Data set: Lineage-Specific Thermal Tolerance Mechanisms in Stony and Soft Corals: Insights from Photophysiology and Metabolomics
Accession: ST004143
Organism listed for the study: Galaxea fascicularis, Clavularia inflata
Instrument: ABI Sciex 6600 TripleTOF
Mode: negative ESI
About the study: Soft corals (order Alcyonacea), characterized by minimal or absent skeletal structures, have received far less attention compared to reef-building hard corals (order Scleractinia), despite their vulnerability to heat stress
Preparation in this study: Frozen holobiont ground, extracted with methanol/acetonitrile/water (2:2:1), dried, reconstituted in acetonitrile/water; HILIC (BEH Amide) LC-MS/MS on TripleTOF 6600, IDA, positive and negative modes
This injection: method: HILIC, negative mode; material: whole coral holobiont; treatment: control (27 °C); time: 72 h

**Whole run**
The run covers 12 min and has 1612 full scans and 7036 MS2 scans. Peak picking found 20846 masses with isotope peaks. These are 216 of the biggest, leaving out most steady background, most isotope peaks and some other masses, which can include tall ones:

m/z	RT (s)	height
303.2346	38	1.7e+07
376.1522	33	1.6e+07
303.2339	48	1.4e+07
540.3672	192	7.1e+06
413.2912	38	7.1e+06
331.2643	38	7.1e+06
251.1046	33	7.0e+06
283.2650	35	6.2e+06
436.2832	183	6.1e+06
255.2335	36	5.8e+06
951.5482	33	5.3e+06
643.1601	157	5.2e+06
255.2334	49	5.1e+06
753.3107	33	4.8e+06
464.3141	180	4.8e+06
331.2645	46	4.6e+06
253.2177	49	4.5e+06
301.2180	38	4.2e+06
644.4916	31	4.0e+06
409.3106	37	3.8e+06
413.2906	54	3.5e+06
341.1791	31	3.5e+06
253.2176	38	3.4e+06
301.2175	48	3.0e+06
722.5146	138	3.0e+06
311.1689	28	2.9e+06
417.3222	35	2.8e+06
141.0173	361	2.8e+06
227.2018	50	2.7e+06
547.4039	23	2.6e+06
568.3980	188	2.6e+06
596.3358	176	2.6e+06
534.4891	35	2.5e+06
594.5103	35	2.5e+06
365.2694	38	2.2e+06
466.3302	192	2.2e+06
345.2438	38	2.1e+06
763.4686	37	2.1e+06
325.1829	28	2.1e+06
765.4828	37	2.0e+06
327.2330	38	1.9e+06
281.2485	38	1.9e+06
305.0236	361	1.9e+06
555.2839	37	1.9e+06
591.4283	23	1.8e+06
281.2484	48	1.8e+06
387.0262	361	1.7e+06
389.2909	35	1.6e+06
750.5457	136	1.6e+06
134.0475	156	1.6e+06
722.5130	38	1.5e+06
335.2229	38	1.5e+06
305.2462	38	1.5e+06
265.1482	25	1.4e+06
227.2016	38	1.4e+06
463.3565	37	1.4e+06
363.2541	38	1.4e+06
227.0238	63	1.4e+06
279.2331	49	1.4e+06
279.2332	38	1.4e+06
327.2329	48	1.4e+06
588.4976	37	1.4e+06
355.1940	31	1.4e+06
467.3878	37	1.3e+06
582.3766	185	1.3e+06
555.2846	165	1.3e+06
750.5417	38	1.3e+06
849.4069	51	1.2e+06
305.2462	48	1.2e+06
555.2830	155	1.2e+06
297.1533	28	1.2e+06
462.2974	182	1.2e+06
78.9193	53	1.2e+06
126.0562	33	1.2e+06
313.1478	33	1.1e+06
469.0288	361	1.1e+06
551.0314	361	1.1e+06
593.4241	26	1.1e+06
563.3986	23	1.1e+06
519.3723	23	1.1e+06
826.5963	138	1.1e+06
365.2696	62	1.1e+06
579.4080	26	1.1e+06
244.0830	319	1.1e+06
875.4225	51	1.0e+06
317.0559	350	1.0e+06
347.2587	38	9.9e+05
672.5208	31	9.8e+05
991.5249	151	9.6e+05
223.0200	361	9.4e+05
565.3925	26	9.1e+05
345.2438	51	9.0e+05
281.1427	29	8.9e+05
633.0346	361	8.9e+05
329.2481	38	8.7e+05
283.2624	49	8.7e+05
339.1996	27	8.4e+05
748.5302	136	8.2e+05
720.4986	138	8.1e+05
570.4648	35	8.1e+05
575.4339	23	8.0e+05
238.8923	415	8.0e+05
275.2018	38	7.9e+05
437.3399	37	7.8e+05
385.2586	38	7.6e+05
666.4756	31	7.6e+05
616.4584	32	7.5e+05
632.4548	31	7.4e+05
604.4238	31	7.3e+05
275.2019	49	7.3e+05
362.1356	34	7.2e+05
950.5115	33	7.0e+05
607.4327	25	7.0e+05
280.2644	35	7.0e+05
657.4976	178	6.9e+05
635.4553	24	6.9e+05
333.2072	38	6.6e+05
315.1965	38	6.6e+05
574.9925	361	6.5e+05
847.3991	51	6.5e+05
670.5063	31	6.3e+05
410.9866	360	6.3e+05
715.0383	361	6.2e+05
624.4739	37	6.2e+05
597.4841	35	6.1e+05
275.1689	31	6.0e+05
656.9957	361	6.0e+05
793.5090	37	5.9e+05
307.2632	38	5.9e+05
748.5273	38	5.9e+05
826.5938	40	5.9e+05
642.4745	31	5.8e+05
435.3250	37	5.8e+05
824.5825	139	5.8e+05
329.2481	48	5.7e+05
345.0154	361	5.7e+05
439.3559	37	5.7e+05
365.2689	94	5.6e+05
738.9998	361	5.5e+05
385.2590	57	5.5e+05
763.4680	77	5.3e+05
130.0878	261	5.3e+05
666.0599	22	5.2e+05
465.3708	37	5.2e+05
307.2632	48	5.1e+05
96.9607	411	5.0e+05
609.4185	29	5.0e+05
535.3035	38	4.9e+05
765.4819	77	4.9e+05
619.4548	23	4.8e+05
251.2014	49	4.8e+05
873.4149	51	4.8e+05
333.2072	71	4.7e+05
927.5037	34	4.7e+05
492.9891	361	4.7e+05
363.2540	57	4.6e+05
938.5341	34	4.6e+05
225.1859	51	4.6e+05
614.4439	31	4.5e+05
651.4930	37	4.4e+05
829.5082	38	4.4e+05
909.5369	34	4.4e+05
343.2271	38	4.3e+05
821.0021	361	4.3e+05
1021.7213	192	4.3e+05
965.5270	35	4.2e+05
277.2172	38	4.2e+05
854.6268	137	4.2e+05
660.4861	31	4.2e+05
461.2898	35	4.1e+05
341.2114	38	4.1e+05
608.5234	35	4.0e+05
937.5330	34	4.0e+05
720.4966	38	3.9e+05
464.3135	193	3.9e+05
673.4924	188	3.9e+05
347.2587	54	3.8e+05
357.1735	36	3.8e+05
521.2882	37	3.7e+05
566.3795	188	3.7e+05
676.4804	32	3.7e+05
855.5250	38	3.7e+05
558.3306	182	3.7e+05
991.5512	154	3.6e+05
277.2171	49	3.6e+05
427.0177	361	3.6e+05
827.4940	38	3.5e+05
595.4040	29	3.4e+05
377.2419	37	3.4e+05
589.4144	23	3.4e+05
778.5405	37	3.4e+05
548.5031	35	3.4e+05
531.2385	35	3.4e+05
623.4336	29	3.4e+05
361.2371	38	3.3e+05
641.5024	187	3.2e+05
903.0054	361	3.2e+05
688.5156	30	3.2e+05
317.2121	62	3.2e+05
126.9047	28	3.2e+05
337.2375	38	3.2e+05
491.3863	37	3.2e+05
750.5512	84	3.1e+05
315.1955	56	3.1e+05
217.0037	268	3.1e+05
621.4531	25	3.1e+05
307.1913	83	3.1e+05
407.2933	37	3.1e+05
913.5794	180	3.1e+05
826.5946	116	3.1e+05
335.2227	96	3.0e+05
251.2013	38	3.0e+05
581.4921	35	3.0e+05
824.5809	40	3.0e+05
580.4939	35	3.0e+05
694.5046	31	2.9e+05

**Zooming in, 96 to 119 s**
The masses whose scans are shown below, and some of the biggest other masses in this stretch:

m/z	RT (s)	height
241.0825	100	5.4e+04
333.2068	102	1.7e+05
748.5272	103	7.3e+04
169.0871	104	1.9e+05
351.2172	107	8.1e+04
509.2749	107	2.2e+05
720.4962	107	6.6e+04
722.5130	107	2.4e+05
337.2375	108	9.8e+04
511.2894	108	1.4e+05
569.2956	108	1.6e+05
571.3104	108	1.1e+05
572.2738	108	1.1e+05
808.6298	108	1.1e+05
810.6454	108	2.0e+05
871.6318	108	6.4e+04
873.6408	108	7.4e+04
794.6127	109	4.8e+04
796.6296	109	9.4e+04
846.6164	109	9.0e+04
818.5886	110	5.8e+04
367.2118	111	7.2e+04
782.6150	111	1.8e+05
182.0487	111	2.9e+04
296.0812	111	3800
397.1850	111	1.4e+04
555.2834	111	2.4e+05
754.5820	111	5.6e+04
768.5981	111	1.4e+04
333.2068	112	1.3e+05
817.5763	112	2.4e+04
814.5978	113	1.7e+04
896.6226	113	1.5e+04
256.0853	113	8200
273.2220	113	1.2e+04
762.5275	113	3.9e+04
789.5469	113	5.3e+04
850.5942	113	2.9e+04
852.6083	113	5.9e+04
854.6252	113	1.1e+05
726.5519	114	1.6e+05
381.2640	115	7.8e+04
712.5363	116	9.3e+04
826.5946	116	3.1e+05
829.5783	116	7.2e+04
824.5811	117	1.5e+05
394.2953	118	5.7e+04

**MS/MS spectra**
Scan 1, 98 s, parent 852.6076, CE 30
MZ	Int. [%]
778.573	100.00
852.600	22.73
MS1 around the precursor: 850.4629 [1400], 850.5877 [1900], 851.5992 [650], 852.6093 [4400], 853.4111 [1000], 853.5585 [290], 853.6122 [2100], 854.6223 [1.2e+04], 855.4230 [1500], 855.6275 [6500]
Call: Ion formula C48H87NO9P-; adduct and structure open. This scan alone may not settle the call.
Annotated peaks: 778.573 C45H81NO7P- (C3H6O2 lost)

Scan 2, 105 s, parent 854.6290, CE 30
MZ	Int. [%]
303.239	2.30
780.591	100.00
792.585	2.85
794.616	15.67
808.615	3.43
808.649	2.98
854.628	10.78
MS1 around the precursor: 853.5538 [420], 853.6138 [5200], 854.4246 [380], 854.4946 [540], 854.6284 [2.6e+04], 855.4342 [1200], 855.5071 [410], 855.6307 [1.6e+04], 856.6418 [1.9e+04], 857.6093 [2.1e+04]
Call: Ion formula C48H89NO9P-; adduct and structure open.
Annotated peaks: 780.591 C45H83NO7P- (C3H6O2 lost) | 854.628 C48H89NO9P- precursor

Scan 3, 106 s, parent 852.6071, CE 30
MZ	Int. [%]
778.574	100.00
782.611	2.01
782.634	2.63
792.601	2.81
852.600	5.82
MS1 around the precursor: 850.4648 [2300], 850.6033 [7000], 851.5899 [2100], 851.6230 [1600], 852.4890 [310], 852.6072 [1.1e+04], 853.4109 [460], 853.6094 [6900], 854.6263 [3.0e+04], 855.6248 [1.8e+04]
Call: Best ion formula, uncertain: C48H87NO9P-. This scan alone may not settle the call.
Annotated peaks: 778.574 C45H81NO7P- (C3H6O2 lost)

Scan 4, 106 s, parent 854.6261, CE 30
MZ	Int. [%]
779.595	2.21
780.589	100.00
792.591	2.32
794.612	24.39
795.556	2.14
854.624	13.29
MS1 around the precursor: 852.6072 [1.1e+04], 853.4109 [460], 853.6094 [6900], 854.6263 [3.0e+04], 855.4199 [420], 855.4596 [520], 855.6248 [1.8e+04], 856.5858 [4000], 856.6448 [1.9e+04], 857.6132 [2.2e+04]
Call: Likely formula C46H86NO7P ([M+CH3COO]-, ion C48H89NO9P-).
Annotated peaks: 780.589 C45H83NO7P- (C3H6O2 lost) | 854.624 C48H89NO9P- precursor

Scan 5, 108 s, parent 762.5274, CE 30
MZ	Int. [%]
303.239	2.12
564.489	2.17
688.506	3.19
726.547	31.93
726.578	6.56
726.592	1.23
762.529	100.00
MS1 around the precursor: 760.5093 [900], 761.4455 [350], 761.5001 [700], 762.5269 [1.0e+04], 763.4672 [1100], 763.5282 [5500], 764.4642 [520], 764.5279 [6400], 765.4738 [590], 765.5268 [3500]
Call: Best ion formula, uncertain: C41H77ClNO9-. Another ion of the same compound would help confirm this.

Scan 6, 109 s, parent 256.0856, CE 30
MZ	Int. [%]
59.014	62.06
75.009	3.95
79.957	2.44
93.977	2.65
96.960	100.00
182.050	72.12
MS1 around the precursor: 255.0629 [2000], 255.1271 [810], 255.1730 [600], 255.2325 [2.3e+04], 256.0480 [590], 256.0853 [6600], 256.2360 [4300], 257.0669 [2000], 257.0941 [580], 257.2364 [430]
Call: Tentative formulas, best first: C8H18NO6S-, score 0.73. If right, neutral C8H19NO6S, [M-H]-. Under C8H18NO6S-: assigned product ions: 182.050 C5H12NO4S-, 96.960 HO4S-, 59.014 C2H3O2-. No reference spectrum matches.

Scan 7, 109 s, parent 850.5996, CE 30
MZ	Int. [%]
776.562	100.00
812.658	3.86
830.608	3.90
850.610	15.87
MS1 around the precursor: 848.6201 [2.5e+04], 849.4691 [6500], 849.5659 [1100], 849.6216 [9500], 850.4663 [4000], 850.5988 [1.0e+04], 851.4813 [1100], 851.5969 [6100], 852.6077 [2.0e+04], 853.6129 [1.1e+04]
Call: A weak lead: PC O-38:6, C46H82NO7P, [M+CH3COO]-.
Annotated peaks: 776.562 C45H79NO7P- (C3H6O2 lost)

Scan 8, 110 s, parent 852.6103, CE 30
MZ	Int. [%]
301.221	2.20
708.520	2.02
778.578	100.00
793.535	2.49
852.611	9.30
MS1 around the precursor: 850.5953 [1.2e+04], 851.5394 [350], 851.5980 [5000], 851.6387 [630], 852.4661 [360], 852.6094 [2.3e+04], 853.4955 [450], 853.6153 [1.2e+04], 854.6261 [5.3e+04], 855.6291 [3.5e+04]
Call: Ion formula C48H87NO9P-; adduct and structure open. This scan alone may not settle the call.
Annotated peaks: 778.578 C45H81NO7P- (C3H6O2 lost) | 852.611 C48H87NO9P- precursor

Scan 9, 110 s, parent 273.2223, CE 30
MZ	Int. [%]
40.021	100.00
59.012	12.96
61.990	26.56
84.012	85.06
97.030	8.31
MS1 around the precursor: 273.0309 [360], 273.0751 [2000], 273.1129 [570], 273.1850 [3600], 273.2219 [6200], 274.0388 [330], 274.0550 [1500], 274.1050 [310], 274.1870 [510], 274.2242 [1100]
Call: Best ion formula, uncertain: C19H29O-. Another ion of the same compound would help confirm this. Some main peaks are unassigned, so the spectrum may be mixed. The spectrum may be mixed.

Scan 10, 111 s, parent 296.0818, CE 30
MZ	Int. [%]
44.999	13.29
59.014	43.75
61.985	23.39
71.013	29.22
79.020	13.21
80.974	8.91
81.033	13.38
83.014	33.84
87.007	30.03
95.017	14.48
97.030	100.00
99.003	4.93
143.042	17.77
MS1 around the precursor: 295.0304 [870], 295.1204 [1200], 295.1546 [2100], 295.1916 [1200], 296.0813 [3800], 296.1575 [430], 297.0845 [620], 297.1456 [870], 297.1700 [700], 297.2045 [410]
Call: Ion formula C11H14N5O3S-; adduct and structure open. This scan alone may not settle the call.
Annotated peaks: 59.014 C2H3O2- | 81.033 C3H3N3-• | 83.014 C4H3O2- | 95.017 C2H7O2S- | 97.030 C5H5O2- | 99.003 C3H3N2S-

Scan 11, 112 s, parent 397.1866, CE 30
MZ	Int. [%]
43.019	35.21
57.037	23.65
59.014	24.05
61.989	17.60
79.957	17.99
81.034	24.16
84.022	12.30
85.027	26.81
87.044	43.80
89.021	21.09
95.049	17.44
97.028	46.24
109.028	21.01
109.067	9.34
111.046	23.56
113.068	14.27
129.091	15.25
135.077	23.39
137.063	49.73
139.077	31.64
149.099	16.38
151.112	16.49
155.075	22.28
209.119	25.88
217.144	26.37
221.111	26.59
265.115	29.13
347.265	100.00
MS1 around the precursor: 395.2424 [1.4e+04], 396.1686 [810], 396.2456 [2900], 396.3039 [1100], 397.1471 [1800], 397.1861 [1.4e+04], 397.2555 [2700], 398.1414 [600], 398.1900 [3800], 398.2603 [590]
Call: Best ion formula, uncertain: C20H29O8-.

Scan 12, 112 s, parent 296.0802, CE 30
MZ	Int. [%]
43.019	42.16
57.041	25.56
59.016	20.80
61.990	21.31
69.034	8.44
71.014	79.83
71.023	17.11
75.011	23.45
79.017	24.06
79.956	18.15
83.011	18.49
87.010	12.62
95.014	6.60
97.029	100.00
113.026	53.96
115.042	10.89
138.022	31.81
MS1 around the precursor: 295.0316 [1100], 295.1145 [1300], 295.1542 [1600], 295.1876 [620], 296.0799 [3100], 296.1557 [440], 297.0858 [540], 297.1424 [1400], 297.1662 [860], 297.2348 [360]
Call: Best ion formula, uncertain: C11H14N5O3S-. This scan alone may not settle the call.
Annotated peaks: 43.019 C2H3O- | 69.034 C4H5O- | 71.014 C3H3O2- | 79.017 C3HN3-• | 95.014 C5H3O2- | 97.029 C5H5O2-

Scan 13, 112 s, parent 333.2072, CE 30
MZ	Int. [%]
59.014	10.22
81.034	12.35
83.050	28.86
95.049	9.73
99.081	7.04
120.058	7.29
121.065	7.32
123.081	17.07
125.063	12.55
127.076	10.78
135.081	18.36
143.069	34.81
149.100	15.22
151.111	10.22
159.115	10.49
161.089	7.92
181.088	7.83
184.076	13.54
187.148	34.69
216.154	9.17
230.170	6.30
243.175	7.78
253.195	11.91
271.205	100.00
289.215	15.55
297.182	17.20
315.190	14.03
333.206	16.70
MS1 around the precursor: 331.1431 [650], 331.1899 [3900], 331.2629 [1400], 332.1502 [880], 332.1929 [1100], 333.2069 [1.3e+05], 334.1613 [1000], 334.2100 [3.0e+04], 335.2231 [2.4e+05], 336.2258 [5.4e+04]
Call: Likely formula C20H30O4 ([M-H]-, ion C20H29O4-). This scan alone may not settle the call.
Annotated peaks: 59.014 C2H3O2- | 81.034 C5H5O- | 83.050 C5H7O- | 99.081 C6H11O- | 121.065 C8H9O- | 123.081 C8H11O- | 127.076 C7H11O2- | 135.081 C9H11O- | 187.148 C14H19- | 243.175 C17H23O- (C3H6O3 lost) | 253.195 C19H25- (CH4O4 lost) | 271.205 C19H27O- (CH2O3 lost) | 333.206 C20H29O4- precursor

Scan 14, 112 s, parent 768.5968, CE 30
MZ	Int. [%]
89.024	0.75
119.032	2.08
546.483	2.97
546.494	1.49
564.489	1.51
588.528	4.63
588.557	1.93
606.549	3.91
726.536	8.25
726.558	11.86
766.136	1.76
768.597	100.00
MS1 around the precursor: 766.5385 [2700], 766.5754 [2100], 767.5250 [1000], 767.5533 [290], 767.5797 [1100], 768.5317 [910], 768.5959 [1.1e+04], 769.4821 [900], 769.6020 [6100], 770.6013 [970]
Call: Best ion formula, uncertain: C44H82NO9-. This scan alone may not settle the call.

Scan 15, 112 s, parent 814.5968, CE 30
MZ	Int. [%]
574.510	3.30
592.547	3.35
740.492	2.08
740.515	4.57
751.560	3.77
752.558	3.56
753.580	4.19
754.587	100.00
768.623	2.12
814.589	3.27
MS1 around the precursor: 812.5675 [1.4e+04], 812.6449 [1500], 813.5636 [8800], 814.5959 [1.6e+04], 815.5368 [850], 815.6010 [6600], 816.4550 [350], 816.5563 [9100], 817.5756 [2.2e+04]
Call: Best ion formula, uncertain: C45H85NO9P-. Class: Glycerophospholipids.
Annotated peaks: 753.580 C44H82O7P- (CH3NO2 lost) | 814.589 C45H85NO9P- precursor

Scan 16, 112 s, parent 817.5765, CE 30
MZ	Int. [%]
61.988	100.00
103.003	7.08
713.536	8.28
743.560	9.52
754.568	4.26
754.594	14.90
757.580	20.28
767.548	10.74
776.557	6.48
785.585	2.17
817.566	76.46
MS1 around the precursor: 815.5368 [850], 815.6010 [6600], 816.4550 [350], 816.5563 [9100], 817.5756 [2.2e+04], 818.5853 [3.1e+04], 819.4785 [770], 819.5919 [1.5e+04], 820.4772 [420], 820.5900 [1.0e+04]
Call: Best ion formula, uncertain: C44H83NO10P-. The selected precursor is its M+1 isotope peak.

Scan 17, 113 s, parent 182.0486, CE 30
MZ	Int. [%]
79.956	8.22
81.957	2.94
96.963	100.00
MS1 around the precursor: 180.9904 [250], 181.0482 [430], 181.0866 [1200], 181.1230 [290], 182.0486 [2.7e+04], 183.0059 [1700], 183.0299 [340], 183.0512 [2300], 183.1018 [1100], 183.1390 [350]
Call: Ion formula C5H12NO4S-; adduct and structure open. This scan alone may not settle the call. Some main peaks are unassigned, so the spectrum may be mixed.

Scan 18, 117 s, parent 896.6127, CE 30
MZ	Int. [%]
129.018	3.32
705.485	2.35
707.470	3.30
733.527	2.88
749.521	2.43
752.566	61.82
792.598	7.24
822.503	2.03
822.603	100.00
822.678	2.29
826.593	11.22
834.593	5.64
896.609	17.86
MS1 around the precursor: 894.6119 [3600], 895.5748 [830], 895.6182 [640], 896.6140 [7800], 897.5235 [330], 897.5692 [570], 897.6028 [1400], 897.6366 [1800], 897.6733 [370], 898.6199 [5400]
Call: Likely the lipid HexCer 39:2;O3 (C45H85NO9, [M+CF3COO]-). Another ion of the same compound would help confirm this.
Annotated peaks: 826.593 C47H83FO10-• | 896.609 C47H85F3NO11- precursor

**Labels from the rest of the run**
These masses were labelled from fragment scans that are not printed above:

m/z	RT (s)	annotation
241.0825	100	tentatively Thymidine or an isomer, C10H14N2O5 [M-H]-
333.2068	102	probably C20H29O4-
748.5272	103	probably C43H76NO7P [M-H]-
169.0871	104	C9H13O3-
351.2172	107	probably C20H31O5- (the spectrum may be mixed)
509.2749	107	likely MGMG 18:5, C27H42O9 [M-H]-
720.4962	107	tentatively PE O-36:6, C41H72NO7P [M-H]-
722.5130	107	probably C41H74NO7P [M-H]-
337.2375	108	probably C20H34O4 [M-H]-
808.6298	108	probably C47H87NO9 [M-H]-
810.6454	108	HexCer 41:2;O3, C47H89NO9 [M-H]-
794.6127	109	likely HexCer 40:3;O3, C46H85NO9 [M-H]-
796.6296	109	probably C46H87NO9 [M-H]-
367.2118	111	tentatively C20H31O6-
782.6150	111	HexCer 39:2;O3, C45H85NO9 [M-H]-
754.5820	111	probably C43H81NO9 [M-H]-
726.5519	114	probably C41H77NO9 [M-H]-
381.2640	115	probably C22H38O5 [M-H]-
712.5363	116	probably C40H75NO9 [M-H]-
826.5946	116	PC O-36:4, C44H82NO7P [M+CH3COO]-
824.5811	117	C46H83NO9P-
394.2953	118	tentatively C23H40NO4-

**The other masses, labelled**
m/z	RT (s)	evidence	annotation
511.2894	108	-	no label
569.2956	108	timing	probably [M+CH3COO]- of the molecule that gives 509.2749 (likely MGMG 18:5)
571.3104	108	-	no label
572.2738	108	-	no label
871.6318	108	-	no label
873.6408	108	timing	probably [M+NO3]- of the molecule that gives 810.6454 (HexCer 41:2;O3)
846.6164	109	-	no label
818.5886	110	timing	probably [M+Cl]- of the molecule that gives 782.6150 (HexCer 39:2;O3)
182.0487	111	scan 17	probably C5H12NO4S- (the spectrum may be mixed)
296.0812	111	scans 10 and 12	probably C11H14N5O3S-
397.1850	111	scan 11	tentatively C20H29O8-
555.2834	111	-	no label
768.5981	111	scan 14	tentatively C44H82NO9-
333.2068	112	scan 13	probably C20H30O4 [M-H]-
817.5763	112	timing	probably [M+NO3]- of the molecule that gives 754.5820 (C43H81NO9)
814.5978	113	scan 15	tentatively C45H85NO9P-
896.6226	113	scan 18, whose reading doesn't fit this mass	no label
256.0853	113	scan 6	no label
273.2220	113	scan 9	tentatively C19H29O- (the spectrum may be mixed)
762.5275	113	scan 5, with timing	probably [M+Cl]- of the molecule that gives 726.5519 (C41H77NO9)
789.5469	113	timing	probably [M+NO3]- of the molecule that gives 726.5519 (C41H77NO9)
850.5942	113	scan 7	tentatively PC O-38:6, C46H82NO7P [M+CH3COO]-
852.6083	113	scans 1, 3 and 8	probably C48H87NO9P-
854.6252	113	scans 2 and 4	probably C46H86NO7P [M+CH3COO]-
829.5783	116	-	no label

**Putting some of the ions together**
- At 107 s, 2 masses probably come from one molecule, likely MGMG 18:5 (C27H42O9): 509.2749 [M-H]- and 569.2956 [M+CH3COO]-.
- At 108 s, 2 masses probably come from one molecule, HexCer 41:2;O3 (C47H89NO9): 810.6454 [M-H]- and 873.6408 [M+NO3]-.
- At 111 s, 2 masses probably come from one molecule, HexCer 39:2;O3 (C45H85NO9): 782.6150 [M-H]- and 818.5886 [M+Cl]-.
- At 111 s, 2 masses probably come from one molecule, C43H81NO9: 754.5820 [M-H]- and 817.5763 [M+NO3]-.
- At 114 s, 3 masses probably come from one molecule, C41H77NO9: 726.5519 [M-H]-, 762.5275 [M+Cl]- and 789.5469 [M+NO3]-.